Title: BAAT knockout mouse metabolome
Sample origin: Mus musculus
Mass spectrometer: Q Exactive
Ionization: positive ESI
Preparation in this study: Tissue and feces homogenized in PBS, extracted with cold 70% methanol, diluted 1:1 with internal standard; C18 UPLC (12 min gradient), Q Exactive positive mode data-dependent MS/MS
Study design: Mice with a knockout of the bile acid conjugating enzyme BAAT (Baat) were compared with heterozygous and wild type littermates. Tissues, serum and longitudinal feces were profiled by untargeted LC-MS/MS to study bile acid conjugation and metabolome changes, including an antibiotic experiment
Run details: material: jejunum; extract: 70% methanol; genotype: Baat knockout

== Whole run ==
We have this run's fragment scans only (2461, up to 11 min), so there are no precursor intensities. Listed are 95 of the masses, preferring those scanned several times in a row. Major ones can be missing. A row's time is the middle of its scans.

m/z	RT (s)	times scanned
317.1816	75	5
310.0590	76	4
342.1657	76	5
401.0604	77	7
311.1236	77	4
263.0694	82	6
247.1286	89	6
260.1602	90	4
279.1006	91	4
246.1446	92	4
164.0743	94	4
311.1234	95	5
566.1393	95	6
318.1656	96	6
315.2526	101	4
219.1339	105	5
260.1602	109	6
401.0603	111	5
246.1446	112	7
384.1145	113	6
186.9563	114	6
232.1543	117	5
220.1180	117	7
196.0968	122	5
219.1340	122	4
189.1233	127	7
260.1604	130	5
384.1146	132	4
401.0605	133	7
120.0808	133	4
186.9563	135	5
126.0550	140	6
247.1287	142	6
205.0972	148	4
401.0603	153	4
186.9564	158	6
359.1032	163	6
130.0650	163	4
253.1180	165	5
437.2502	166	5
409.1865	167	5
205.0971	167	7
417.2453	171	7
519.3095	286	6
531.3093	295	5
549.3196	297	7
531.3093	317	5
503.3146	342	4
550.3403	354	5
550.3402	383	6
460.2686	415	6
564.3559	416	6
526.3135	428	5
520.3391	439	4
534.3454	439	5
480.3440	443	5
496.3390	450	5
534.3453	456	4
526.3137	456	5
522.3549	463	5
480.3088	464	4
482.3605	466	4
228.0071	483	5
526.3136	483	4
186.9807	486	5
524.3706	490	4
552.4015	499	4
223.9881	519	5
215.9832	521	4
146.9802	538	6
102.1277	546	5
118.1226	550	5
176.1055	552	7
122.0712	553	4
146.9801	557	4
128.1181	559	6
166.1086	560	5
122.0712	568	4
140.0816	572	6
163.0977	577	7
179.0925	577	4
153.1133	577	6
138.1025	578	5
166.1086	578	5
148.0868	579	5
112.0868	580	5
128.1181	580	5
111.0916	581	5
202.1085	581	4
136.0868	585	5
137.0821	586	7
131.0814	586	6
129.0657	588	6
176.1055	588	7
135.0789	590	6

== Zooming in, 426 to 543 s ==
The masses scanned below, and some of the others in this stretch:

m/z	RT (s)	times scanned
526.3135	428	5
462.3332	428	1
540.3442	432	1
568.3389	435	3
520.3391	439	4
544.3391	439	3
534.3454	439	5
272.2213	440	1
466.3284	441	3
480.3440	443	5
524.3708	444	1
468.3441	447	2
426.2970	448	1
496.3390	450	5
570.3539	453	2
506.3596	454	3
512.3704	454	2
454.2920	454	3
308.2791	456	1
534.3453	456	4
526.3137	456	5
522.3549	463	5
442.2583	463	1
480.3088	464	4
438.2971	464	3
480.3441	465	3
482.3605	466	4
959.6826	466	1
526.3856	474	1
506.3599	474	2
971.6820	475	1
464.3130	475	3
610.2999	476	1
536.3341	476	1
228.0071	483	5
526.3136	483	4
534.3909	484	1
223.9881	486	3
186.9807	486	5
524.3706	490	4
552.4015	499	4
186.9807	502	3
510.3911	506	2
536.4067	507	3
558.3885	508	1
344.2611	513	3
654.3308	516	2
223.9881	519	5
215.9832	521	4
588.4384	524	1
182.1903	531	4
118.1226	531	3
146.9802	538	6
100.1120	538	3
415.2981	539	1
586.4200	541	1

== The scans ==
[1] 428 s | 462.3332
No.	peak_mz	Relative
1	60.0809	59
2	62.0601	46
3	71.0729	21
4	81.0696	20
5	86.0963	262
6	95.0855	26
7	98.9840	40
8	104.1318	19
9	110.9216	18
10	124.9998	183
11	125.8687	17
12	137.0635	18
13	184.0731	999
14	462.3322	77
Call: Composition C24H49NO5P+; not identified further.
Peaks: 60.0809 C3H10N+; 62.0601 C2H8NO+; 86.0963 C5H12N+; 124.9998 C2H6O4P+; 184.0731 C5H15NO4P+; 462.3322 precursor

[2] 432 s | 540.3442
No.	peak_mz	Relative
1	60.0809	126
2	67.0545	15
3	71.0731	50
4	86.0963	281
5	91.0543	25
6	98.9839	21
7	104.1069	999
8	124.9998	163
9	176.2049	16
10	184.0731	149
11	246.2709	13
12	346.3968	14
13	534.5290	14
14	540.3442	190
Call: Composition C29H51NO6P+; not identified further. Likely class: Glycerophospholipids.
Peaks: 60.0809 C3H10N+; 86.0963 C5H12N+; 104.1069 C5H14NO+; 124.9998 C2H6O4P+; 184.0731 C5H15NO4P+; 540.3442 precursor

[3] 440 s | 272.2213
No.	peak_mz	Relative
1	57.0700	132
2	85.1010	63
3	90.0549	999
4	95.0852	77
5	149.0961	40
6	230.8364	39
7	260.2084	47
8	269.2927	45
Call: Likely 2-(dodecanoylamino)propanoic acid, CCCCCCCCCCCC(=O)NC(C)C(=O)O or a close isomer (C15H29NO3, [M+H]+). Likely class: Carboxylic acids and derivatives.
Structure candidates for C15H29NO3 [M+H]+, most likely first: 2-(dodecanoylamino)propanoic acid, CCCCCCCCCCCC(=O)NC(C)C(=O)O: 0.39; N-Dodecanoyl-N-methylglycine, CCCCCCCCCCCC(=O)N(C)CC(=O)O: 0.17; none of these: 0.44
Peaks: 57.0700 C4H9+; 85.1010 C6H13+ (C9H17NO3 lost); 90.0549 C3H8NO2+ (C12H22O lost); 95.0852 C7H11+ (C8H19NO3 lost); 149.0961 C10H13O+

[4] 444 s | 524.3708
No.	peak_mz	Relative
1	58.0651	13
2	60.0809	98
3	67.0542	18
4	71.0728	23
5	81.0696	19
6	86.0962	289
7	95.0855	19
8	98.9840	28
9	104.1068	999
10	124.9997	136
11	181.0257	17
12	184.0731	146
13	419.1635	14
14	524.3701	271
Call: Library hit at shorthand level: LPC 18:0 | C26H54NO7P | [M+H]+.
Peaks: 81.0696 C6H9+; 86.0962 C5H12N+; 95.0855 C7H11+; 98.9840 H4O4P+; 104.1068 C5H14NO+; 124.9997 C2H6O4P+; 181.0257 C5H10O5P+; 184.0731 C5H15NO4P+; 524.3701 precursor

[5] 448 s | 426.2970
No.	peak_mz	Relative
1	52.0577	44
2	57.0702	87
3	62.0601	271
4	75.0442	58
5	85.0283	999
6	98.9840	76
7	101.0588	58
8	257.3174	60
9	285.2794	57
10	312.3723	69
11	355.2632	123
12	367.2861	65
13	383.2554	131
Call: Formula candidates: C20H45NO6P+, score 0.56. Top candidate: [M+H]+ of C20H44NO6P. Assuming C20H45NO6P+: fragment formulas: 383.2554 C18H40O6P+, 285.2794 C18H37O2+, 101.0588 C5H9O2+, 98.9840 H4O4P+, 85.0283 C4H5O2+, 75.0442 C3H7O2+, 62.0601 C2H8NO+, 57.0702 C4H9+.

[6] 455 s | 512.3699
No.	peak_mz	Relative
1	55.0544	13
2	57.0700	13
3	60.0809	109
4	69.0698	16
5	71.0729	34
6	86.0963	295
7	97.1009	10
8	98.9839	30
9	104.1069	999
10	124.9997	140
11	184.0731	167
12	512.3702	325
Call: Composition C25H55NO7P+; not identified further.
Peaks: 60.0809 C3H10N+; 86.0963 C5H12N+; 104.1069 C5H14NO+; 124.9997 C2H6O4P+; 184.0731 C5H15NO4P+; 512.3702 precursor

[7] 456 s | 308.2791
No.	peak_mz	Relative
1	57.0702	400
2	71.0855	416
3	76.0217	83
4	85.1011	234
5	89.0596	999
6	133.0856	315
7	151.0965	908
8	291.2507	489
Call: Ion C16H38NO4+, likely [M+NH4]+ of C16H34O4; structure open. Likely class: Organooxygen compounds.
Structure candidates for C16H34O4 [M+NH4]+, most likely first: 2-[2-(2-decoxyethoxy)ethoxy]ethanol, CCCCCCCCCCOCCOCCOCCO: 0.49; 2-[2-[2-(8-methylnonoxy)ethoxy]ethoxy]ethanol, CC(C)CCCCCCCOCCOCCOCCO: 0.14; 2-[2-[2-(3-methylnonoxy)ethoxy]ethoxy]ethanol, CCCCCCC(C)CCOCCOCCOCCO: 0.06; 2-[2-[2-(7-methylnonoxy)ethoxy]ethoxy]ethanol, CCC(C)CCCCCCOCCOCCOCCO: 0.04; none of these: 0.27
Peaks: 57.0702 C4H9+; 71.0855 C5H11+; 85.1011 C6H13+; 151.0965 C6H15O4+ (C10H23N lost)

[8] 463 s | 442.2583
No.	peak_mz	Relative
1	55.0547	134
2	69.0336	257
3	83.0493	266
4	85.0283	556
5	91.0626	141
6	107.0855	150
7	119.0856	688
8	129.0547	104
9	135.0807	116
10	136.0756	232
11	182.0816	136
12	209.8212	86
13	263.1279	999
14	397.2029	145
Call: Precursor ion composition C26H36NO5+; no structure assigned.
Peaks: 55.0547 C4H7+; 69.0336 C4H5O+; 83.0493 C5H7O+; 85.0283 C4H5O2+; 107.0855 C8H11+; 119.0856 C9H11+; 129.0547 C6H9O3+; 135.0807 C9H11O+; 136.0756 C8H10NO+; 182.0816 C9H12NO3+; 263.1279 C15H19O4+ (C11H17NO lost)

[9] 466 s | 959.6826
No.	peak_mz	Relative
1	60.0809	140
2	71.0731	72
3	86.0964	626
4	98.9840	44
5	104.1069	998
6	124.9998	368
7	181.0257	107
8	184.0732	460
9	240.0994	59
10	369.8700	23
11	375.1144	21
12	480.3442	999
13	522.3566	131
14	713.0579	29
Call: Ion formula probably C48H101N2O12P2+.
Peaks: 60.0809 C3H10N+; 86.0964 C5H12N+; 98.9840 H4O4P+; 104.1069 C5H14NO+; 124.9998 C2H6O4P+; 181.0257 C5H10O5P+; 184.0732 C5H15NO4P+; 240.0994 C8H19NO5P+; 480.3442 C24H51NO6P+

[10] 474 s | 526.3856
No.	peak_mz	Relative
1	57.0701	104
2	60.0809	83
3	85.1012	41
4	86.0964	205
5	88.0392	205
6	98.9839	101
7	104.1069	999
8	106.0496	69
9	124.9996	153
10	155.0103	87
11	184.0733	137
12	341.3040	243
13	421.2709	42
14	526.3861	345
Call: Ion C26H57NO7P+, likely [M+H]+ of C26H56NO7P; structure open. Likely class: Glycerophospholipids.
Structure candidates for C26H56NO7P [M+H]+, most likely first: CCCCCCCCCCCCCCCCOCC(COP(=O)([O-])OCC[N+](C)(C)C)OCCO (in silico): 0.14; 1-O-(1-hydroxyoctadecyl)-glycero-3-phosphocholine, CCCCCCCCCCCCCCCCCC(O)OCC(O)COP(=O)([O-])OCC[N+](C)(C)C: 0.10; CCCCCCCCCCCCCCC(CCOCC(O)COP(=O)([O-])OCC[N+](C)(C)C)OC: 0.09; CCCCCCCCCCCCCCCCOCCOCC(O)COP(=O)([O-])OCC[N+](C)(C)C (in silico): 0.04; none of these: 0.63
Peaks: 57.0701 C4H9+; 60.0809 C3H10N+; 85.1012 C6H13+; 86.0964 C5H12N+; 88.0392 C3H6NO2+; 98.9839 H4O4P+; 104.1069 C5H14NO+; 106.0496 C3H8NO3+; 124.9996 C2H6O4P+; 155.0103 C3H8O5P+; 184.0733 C5H15NO4P+; 341.3040 C21H41O3+; 526.3861 precursor

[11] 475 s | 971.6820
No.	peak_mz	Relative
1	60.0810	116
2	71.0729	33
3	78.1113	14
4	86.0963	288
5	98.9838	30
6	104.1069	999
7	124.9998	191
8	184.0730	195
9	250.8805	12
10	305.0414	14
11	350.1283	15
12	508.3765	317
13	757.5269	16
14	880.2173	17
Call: Fragments with one fitting formula: 104.1069 C5H14NO+, 86.0963 C5H12N+, 60.0810 C3H10N+.

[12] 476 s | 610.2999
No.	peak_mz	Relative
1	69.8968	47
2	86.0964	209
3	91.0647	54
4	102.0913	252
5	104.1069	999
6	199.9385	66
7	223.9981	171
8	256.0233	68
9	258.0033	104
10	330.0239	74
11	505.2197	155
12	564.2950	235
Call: Mass differences fit CH2O2 to 564.2950. Formula candidates: C34H44NO9+, score 0.79. Assuming C34H44NO9+: peaks explained: 564.2950 C33H42NO7+, 505.2197 C30H33O7+, 330.0239 C15H8NO8+, 104.1069 C5H14NO+, 102.0913 C5H12NO+, 86.0964 C5H12N+.

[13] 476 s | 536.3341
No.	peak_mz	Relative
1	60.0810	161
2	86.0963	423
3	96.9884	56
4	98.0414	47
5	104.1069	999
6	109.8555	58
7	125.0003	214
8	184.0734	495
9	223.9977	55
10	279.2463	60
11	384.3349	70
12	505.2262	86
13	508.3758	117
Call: Tentatively the lipid LPC 18:2;O (C26H50NO8P, [M+H]+).
Peaks: 60.0810 C3H10N+; 86.0963 C5H12N+; 104.1069 C5H14NO+; 125.0003 C2H6O4P+; 184.0734 C5H15NO4P+

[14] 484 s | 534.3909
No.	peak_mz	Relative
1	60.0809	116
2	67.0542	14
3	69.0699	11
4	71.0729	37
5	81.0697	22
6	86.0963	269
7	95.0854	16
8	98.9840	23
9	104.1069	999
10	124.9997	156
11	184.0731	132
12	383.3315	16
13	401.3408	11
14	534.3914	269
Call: Composition C28H57NO6P+; not identified further. Likely class: Glycerophospholipids.
Peaks: 60.0809 C3H10N+; 86.0963 C5H12N+; 104.1069 C5H14NO+; 124.9997 C2H6O4P+; 184.0731 C5H15NO4P+; 534.3914 precursor

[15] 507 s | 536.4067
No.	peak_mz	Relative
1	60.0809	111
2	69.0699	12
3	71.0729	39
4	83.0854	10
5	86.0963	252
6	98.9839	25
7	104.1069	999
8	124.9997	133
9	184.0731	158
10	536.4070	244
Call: Likely the lipid LPC O-20:1 (C28H58NO6P, [M+H]+).
Peaks: 60.0809 C3H10N+; 86.0963 C5H12N+; 104.1069 C5H14NO+; 124.9997 C2H6O4P+; 184.0731 C5H15NO4P+; 536.4070 precursor

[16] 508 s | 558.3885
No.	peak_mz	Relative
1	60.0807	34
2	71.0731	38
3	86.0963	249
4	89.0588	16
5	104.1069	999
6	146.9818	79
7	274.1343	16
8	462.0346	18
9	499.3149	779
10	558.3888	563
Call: Comes out with scan 15, and the two masses fit one molecule, C28H58NO6P, as [M+H]+ there and [M+Na]+ here. So this ion is probably C28H58NNaO6P+.
Peaks: 86.0963 C5H12N+; 104.1069 C5H14NO+; 146.9818 C2H5NaO4P+; 499.3149 C25H49NaO6P+ (C3H9N lost); 558.3888 precursor

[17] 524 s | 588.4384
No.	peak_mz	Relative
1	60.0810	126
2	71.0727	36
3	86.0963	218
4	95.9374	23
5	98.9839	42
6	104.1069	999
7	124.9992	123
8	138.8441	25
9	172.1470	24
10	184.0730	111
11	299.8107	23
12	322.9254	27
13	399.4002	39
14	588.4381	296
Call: Tentatively the lipid LPC O-24:3 (C32H63NO6P, [M]+).
Peaks: 60.0810 C3H10N+; 86.0963 C5H12N+; 98.9839 H4O4P+; 104.1069 C5H14NO+; 124.9992 C2H6O4P+; 184.0730 C5H15NO4P+; 588.4381 precursor

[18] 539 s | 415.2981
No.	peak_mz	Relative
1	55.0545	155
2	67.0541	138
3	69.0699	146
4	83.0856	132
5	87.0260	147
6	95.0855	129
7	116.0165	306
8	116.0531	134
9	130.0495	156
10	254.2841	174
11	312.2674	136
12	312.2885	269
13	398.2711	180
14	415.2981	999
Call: Ion formula probably C22H43N2O3S+.
Structure candidates for C22H42N2O3S [M+H]+, most likely first: CCCCCCCCCCCCCCCCC1NC(C(=O)NCC(=O)O)CS1 (in silico): 0.17; none of these: 0.83
Peaks: 55.0545 C4H7+; 67.0541 C5H7+; 69.0699 C5H9+; 83.0856 C6H11+; 87.0260 C4H7S+; 95.0855 C7H11+; 116.0165 C4H6NOS+; 116.0531 C5H10NS+; 130.0495 C5H8NO3+; 254.2841 C17H36N+ (C5H7NO3S lost); 312.2674 C22H34N+; 312.2885 C19H38NO2+ (C3H5NOS lost); 398.2711 C22H40NO3S+ (NH3 lost); 415.2981 precursor

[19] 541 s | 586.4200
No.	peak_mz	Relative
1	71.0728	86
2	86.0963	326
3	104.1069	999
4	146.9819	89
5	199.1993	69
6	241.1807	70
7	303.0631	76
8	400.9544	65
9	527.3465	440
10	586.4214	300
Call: Likely the lipid LPC O-22:1 (C30H62NO6P, [M+Na]+).
Peaks: 86.0963 C5H12N+; 104.1069 C5H14NO+; 146.9819 C2H5NaO4P+; 527.3465 C27H53NaO6P+ (C3H9N lost); 586.4214 precursor

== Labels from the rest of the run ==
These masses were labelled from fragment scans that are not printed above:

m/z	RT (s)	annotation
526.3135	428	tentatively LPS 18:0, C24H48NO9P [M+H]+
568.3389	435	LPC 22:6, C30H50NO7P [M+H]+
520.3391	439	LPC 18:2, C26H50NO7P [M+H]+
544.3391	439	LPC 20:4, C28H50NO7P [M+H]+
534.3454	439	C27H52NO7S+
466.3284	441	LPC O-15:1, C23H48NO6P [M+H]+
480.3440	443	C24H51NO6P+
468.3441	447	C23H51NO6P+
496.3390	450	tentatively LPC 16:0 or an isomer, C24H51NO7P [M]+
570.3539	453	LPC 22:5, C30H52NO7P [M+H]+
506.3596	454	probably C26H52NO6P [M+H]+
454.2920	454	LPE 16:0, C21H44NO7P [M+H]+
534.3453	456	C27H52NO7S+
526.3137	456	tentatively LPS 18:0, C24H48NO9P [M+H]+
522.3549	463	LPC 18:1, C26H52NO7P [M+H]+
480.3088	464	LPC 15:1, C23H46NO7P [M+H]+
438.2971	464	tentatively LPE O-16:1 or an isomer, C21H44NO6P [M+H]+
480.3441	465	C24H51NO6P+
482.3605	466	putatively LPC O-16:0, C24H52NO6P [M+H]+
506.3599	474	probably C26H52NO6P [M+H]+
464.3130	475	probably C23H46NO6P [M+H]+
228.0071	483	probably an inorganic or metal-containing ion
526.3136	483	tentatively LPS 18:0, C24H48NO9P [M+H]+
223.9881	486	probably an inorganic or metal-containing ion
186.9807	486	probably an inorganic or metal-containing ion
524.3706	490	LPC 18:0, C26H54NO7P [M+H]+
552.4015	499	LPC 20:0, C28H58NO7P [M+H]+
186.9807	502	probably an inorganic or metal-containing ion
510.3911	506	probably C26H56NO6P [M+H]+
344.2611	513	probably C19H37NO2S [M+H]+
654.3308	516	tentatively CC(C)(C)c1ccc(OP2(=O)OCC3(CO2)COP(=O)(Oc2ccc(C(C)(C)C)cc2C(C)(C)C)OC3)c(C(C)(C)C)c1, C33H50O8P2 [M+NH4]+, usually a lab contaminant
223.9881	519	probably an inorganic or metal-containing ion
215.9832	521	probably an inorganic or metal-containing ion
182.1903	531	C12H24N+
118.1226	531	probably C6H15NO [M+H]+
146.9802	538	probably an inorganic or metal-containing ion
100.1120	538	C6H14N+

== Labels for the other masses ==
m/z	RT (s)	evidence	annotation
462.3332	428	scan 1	C24H49NO5P+
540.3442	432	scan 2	C29H51NO6P+
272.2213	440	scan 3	likely 2-(dodecanoylamino)propanoic acid or an isomer, C15H29NO3 [M+H]+
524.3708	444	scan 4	putatively LPC 18:0, C26H54NO7P [M+H]+
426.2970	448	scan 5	unknown
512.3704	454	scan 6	C25H55NO7P+
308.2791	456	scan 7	probably C16H34O4 [M+NH4]+
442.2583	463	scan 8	C26H36NO5+
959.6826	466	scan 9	tentatively C48H101N2O12P2+
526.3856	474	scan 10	probably C26H56NO7P [M+H]+
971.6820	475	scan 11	unknown
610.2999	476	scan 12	unknown
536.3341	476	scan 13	tentatively LPC 18:2;O, C26H50NO8P [M+H]+
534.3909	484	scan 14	C28H57NO6P+
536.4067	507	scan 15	likely LPC O-20:1, C28H58NO6P [M+H]+
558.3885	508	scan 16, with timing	probably [M+Na]+ of the molecule that gives 536.4067 (likely LPC O-20:1)
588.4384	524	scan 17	tentatively LPC O-24:3, C32H63NO6P [M]+
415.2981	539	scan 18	tentatively C22H43N2O3S+
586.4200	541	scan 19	likely LPC O-22:1, C30H62NO6P [M+Na]+

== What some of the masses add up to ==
- At 507 s, 2 masses probably come from one molecule, likely LPC O-20:1 (C28H58NO6P): 536.4067 [M+H]+ and 558.3885 [M+Na]+.